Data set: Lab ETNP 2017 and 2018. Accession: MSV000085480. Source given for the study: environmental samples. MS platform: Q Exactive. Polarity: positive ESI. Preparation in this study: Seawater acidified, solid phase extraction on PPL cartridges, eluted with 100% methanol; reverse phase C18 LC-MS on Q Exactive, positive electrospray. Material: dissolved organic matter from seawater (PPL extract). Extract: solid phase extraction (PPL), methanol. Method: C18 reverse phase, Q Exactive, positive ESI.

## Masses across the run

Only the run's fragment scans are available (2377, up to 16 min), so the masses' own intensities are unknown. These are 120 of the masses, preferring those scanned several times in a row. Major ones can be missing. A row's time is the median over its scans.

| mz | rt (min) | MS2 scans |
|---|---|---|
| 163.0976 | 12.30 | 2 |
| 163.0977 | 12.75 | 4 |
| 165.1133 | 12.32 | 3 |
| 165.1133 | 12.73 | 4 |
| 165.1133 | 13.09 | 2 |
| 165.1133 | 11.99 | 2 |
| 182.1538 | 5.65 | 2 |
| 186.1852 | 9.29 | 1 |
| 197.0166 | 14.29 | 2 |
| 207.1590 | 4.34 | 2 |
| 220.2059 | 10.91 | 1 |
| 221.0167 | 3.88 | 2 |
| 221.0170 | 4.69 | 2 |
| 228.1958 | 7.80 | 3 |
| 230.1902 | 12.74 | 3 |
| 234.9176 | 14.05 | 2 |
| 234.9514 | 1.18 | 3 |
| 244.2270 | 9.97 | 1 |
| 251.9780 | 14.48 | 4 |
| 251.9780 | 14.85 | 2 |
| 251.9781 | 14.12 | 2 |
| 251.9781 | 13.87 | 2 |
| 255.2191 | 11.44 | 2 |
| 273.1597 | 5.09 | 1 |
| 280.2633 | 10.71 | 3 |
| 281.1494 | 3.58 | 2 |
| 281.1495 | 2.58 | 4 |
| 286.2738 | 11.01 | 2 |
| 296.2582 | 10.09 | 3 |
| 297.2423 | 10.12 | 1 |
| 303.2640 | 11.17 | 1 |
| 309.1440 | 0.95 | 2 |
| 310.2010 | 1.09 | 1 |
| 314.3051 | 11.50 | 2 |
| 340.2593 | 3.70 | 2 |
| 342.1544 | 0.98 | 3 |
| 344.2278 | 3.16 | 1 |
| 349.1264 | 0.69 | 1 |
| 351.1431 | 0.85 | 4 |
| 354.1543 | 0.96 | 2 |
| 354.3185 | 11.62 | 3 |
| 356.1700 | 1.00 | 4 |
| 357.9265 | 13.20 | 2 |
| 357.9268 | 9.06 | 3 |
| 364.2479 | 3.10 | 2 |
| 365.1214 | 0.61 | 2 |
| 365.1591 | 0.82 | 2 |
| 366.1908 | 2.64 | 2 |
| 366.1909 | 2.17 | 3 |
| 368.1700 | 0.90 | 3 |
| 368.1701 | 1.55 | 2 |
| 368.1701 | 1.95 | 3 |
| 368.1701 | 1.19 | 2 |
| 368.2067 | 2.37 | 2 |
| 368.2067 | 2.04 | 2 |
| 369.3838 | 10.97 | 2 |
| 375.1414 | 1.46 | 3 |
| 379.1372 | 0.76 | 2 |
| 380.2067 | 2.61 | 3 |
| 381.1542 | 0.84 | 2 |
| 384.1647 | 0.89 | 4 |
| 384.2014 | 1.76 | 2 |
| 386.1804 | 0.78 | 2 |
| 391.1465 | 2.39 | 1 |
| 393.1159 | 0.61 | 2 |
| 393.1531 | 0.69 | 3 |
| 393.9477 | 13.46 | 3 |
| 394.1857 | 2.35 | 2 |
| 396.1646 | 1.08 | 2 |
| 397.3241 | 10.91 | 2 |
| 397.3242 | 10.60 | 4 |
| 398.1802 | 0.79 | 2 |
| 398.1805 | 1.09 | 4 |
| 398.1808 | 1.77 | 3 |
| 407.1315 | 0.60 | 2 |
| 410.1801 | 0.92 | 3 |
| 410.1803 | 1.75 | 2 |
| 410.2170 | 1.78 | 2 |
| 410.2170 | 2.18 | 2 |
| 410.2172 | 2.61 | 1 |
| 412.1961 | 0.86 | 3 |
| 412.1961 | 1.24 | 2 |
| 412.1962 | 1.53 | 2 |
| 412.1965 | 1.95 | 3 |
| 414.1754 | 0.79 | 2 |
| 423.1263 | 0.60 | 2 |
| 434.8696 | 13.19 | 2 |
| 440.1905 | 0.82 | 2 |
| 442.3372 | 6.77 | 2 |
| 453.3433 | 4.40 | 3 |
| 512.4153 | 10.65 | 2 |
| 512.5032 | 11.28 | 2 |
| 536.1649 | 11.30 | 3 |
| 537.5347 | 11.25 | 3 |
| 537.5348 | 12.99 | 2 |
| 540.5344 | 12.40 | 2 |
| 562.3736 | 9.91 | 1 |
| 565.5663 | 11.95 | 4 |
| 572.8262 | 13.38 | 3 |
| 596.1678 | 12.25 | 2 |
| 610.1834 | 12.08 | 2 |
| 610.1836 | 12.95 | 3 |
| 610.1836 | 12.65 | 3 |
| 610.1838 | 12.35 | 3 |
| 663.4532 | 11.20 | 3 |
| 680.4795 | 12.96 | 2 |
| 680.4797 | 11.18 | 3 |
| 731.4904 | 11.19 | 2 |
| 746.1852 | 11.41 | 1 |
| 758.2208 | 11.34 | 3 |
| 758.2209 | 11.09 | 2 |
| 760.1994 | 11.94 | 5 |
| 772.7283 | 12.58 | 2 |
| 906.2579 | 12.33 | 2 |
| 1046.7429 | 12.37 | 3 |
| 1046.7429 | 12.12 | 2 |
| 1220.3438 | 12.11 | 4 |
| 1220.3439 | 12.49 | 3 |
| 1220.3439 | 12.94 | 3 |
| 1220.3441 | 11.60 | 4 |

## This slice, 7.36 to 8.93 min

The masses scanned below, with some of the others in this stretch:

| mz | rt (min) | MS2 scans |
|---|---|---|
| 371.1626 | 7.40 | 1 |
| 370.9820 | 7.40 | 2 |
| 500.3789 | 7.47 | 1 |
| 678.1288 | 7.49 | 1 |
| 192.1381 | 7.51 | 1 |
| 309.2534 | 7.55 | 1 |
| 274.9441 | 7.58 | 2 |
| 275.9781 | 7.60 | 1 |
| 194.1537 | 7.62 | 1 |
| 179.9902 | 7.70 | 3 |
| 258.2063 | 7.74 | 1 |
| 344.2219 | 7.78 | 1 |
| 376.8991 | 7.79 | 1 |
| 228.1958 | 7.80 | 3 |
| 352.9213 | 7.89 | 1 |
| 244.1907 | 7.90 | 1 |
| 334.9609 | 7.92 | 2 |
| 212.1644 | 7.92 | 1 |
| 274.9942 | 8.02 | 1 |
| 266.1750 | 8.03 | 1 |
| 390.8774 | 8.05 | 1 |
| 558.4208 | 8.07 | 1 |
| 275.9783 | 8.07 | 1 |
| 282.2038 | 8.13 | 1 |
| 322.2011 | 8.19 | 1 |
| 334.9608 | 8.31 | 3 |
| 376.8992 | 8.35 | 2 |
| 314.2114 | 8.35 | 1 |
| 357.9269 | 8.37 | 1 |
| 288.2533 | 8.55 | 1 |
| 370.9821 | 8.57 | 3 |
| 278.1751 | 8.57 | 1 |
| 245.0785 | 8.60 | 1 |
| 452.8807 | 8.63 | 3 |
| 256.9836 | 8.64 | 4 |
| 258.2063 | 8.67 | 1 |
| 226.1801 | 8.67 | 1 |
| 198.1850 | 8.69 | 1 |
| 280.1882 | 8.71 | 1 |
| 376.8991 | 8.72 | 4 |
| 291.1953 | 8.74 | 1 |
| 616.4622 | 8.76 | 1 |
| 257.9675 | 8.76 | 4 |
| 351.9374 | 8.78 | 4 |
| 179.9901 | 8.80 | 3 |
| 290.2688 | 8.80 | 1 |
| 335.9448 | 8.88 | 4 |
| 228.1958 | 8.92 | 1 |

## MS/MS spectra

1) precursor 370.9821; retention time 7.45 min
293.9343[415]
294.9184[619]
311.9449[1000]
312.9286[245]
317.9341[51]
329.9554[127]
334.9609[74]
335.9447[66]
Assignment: Reads as inorganic or metal-containing ion. Estimated probability 0.80.

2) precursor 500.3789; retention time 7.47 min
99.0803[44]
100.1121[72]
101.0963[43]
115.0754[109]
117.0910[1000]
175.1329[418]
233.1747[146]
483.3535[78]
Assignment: Likely PPG (8), CC(O)COC(C)COC(C)COC(C)COC(C)COC(C)COC(C)COC(C)CO (C24H50O9, [M+NH4]+). Estimated probability 0.77.
Possible structures for C24H50O9 [M+NH4]+ (probability): PPG (8), CC(O)COC(C)COC(C)COC(C)COC(C)COC(C)COC(C)COC(C)CO 77%; OCCCOCCCOCCCOCCCOCCCOCCCOCCCOCCCO 5%; CC(O)COC(C)COC(C)COC(C)COCC(C)OCC(C)OCC(C)OCC(C)O 4%; other 14%
Peak formulas, by exact mass: 483.3535: C24H51O9+ (NH3 lost); 233.1747: C12H25O4+; 175.1329: C9H19O3+; 117.0910: C6H13O2+; 115.0754: C6H11O2+; 101.0963: C6H13O+; 99.0803: C6H11O+

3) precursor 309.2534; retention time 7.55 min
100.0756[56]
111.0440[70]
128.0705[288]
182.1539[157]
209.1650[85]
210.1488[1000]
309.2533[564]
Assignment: Composition C18H33N2O2+; not identified further. Estimated probability 0.99.
Peak formulas, by exact mass: 309.2533: precursor; 210.1488: C12H20NO2+ (C6H13N lost); 209.1650: C12H21N2O+; 182.1539: C11H20NO+; 128.0705: C6H10NO2+; 111.0440: C6H7O2+; 100.0756: C5H10NO+

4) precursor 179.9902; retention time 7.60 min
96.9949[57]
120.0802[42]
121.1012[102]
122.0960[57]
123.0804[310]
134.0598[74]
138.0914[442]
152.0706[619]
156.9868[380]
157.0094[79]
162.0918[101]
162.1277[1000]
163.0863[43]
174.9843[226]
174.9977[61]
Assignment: No annotation.

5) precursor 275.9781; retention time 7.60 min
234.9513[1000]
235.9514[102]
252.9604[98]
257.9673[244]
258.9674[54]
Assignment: Reads as inorganic or metal-containing ion. Estimated probability 0.80.

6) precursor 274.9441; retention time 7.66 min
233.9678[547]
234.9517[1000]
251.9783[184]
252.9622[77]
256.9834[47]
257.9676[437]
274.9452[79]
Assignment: Reads as inorganic or metal-containing ion. Estimated probability 0.80.

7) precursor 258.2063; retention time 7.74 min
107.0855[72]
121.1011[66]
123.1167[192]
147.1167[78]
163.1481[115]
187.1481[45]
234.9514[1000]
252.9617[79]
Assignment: Ion formula probably C14H28NO3+. Some main peaks are unassigned, so the spectrum may be mixed.

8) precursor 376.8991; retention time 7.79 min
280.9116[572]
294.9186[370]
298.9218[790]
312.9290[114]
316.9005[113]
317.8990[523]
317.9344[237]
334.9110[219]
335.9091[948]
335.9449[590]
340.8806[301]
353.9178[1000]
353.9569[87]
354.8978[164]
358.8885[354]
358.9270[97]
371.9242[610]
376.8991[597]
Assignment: Reads as inorganic or metal-containing ion. Estimated probability 0.80.

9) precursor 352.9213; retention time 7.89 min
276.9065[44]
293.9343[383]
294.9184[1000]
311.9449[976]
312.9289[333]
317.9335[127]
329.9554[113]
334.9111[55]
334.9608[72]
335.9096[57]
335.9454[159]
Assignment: Reads as inorganic or metal-containing ion. Estimated probability 0.80.

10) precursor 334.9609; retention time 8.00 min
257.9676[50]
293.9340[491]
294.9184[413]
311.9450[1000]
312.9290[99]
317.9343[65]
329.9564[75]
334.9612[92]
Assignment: Reads as inorganic or metal-containing ion. Estimated probability 0.80.

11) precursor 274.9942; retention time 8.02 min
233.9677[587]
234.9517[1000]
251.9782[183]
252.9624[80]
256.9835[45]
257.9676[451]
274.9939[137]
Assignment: Reads as inorganic or metal-containing ion. Estimated probability 0.80.

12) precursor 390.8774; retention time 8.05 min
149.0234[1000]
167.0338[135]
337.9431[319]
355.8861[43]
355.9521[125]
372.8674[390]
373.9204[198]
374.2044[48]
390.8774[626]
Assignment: Reads as inorganic or metal-containing ion. Estimated probability 0.80.

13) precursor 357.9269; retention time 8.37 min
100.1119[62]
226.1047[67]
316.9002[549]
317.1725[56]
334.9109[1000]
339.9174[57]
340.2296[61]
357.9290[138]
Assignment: Reads as inorganic or metal-containing ion. Estimated probability 0.80.

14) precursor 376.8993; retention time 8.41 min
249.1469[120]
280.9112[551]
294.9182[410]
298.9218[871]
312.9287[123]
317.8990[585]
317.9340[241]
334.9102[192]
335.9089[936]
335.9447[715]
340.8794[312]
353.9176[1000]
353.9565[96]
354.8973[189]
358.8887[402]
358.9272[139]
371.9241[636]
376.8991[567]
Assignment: Reads as inorganic or metal-containing ion. Estimated probability 0.80.

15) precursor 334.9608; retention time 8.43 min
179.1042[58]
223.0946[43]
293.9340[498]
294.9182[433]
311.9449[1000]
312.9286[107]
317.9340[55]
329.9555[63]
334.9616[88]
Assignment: Reads as inorganic or metal-containing ion. Estimated probability 0.80.

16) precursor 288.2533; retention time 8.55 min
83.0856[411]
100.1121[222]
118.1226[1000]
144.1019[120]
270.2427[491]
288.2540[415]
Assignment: Ion C16H34NO3+, likely [M+H]+ of C16H33NO3; structure open. Estimated probability 1.00.
Peak formulas, by exact mass: 288.2540: precursor; 270.2427: C16H32NO2+ (H2O lost); 144.1019: C7H14NO2+; 118.1226: C6H16NO+; 100.1121: C6H14N+; 83.0856: C6H11+

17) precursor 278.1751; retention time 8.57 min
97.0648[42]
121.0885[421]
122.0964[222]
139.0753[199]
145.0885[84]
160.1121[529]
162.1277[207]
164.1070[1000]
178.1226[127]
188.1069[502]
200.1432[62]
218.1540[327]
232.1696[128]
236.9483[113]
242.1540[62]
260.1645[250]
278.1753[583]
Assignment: Ion C16H24NO3+, likely [M+H]+ of C16H23NO3; structure open. Estimated probability 0.85.
Peak formulas, by exact mass: 278.1753: precursor; 260.1645: C16H22NO2+ (H2O lost); 242.1540: C16H20NO+ (2 H2O lost); 232.1696: C15H22NO+ (CH2O2 lost); 218.1540: C14H20NO+ (C2H4O2 lost); 200.1432: C14H18N+ (C2H6O3 lost); 188.1069: C12H14NO+ (C4H10O2 lost); 178.1226: C11H16NO+; 164.1070: C10H14NO+; 162.1277: C11H16N+; 160.1121: C11H14N+; 139.0753: C8H11O2+; 122.0964: C8H12N+; 121.0885: C8H11N+•; 97.0648: C6H9O+

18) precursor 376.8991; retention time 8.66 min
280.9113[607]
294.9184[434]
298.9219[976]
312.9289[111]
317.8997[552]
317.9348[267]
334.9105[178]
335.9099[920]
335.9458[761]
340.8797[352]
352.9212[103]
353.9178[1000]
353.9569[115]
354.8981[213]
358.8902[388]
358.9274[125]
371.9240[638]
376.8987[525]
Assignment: Reads as inorganic or metal-containing ion. Estimated probability 0.80.

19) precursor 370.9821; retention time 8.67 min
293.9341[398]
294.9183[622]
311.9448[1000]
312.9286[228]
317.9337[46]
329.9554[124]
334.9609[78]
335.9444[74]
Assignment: Reads as inorganic or metal-containing ion. Estimated probability 0.80.

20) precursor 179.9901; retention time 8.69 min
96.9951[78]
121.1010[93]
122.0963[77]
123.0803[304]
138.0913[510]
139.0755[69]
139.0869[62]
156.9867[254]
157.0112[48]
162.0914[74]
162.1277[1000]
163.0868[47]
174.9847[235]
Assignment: No annotation.

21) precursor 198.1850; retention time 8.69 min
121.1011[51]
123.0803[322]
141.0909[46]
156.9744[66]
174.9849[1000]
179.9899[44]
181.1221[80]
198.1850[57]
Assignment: Composition C12H24NO+; not identified further. This scan alone may not settle the call. Some main peaks are unassigned, so the spectrum may be mixed.

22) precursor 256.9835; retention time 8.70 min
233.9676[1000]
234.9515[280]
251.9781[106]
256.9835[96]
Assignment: Reads as inorganic or metal-containing ion. Estimated probability 0.80.

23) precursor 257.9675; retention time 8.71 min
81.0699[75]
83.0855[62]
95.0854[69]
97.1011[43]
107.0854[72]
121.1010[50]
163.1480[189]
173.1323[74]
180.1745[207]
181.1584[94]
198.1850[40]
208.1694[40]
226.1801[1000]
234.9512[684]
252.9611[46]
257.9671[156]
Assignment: No confident match or formula.

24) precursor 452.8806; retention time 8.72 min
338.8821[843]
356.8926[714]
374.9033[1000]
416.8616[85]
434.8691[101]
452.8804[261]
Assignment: Reads as inorganic or metal-containing ion. Estimated probability 0.80.

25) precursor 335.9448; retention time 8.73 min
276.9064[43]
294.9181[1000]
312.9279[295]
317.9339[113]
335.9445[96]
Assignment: Reads as inorganic or metal-containing ion. Estimated probability 0.80.

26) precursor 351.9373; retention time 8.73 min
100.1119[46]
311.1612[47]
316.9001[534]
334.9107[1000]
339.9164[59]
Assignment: Reads as inorganic or metal-containing ion. Estimated probability 0.80.

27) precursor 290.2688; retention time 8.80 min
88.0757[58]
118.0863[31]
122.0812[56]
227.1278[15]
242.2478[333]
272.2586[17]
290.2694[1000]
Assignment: Composition C16H36NO3+; not identified further. Estimated probability 0.99. Class: Organonitrogen compounds.
Peak formulas, by exact mass: 290.2694: precursor; 272.2586: C16H34NO2+ (H2O lost); 242.2478: C15H32NO+ (CH4O2 lost); 122.0812: C4H12NO3+; 118.0863: C5H12NO2+; 88.0757: C4H10NO+

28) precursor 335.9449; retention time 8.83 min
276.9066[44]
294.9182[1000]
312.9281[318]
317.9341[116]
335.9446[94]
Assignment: Reads as inorganic or metal-containing ion. Estimated probability 0.80.

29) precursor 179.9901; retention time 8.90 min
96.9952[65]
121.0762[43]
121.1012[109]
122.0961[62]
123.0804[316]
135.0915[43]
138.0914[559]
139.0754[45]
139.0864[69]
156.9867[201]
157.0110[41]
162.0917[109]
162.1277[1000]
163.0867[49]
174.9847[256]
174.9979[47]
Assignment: Not annotated.

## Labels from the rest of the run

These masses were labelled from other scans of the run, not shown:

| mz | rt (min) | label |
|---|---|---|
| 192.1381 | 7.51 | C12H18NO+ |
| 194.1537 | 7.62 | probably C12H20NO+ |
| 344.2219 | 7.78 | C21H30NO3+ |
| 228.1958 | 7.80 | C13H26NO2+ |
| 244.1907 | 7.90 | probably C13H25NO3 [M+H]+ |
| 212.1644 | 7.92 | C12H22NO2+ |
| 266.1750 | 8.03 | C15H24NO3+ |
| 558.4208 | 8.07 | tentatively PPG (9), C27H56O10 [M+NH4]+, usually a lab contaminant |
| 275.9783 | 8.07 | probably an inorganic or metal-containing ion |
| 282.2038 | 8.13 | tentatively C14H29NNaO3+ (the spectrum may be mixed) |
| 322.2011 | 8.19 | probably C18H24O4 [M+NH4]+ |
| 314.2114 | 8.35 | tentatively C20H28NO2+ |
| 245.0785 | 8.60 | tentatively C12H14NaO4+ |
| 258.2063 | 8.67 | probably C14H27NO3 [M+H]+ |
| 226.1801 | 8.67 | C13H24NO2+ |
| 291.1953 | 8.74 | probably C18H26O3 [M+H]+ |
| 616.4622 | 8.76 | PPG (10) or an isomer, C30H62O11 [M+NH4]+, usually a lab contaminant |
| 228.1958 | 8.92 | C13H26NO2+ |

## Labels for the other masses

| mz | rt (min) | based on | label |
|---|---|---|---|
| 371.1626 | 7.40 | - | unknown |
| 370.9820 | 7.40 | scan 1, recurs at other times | probably an inorganic or metal-containing ion (perhaps background, or a peak's tail) |
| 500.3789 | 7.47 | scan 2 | likely PPG (8), C24H50O9 [M+NH4]+, usually a lab contaminant |
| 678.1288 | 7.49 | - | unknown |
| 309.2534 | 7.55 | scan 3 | C18H33N2O2+ |
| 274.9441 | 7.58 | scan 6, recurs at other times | probably an inorganic or metal-containing ion (perhaps background, or a peak's tail) |
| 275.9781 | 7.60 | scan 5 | probably an inorganic or metal-containing ion |
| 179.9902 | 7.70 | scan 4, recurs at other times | unknown (perhaps background, or a peak's tail) |
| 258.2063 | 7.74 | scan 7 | tentatively C14H28NO3+ (the spectrum may be mixed) |
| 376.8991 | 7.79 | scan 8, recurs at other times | probably an inorganic or metal-containing ion (perhaps background, or a peak's tail) |
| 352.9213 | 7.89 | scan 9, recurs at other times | probably an inorganic or metal-containing ion (perhaps background, or a peak's tail) |
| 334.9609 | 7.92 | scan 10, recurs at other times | probably an inorganic or metal-containing ion (perhaps background, or a peak's tail) |
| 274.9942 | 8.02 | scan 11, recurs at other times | probably an inorganic or metal-containing ion (perhaps background, or a peak's tail) |
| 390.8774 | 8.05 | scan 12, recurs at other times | probably an inorganic or metal-containing ion (perhaps background, or a peak's tail) |
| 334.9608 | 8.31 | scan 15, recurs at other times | probably an inorganic or metal-containing ion (perhaps background, or a peak's tail) |
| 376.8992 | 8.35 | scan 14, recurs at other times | probably an inorganic or metal-containing ion (perhaps background, or a peak's tail) |
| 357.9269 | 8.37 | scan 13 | probably an inorganic or metal-containing ion |
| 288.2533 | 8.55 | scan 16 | probably C16H33NO3 [M+H]+ |
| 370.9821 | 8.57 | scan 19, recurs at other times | probably an inorganic or metal-containing ion (perhaps background, or a peak's tail) |
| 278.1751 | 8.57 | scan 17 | probably C16H23NO3 [M+H]+ |
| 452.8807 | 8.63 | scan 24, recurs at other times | probably an inorganic or metal-containing ion (perhaps background, or a peak's tail) |
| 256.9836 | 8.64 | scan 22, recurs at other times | probably an inorganic or metal-containing ion (perhaps background, or a peak's tail) |
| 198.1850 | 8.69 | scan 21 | probably C12H24NO+ (the spectrum may be mixed) |
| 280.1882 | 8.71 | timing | probably [M+Na]+ of the molecule that gives 258.2063 (C14H27NO3) |
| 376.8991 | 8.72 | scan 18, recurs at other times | probably an inorganic or metal-containing ion (perhaps background, or a peak's tail) |
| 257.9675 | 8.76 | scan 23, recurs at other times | unknown (perhaps background, or a peak's tail) |
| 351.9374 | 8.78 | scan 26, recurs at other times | probably an inorganic or metal-containing ion (perhaps background, or a peak's tail) |
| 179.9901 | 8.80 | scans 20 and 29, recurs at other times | unknown (perhaps background, or a peak's tail) |
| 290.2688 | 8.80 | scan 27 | C16H36NO3+ |
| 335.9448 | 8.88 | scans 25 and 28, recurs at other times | probably an inorganic or metal-containing ion (perhaps background, or a peak's tail) |

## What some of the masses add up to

- At 8.67 min, 2 masses probably come from one molecule, C14H27NO3: 258.2063 [M+H]+ and 280.1882 [M+Na]+.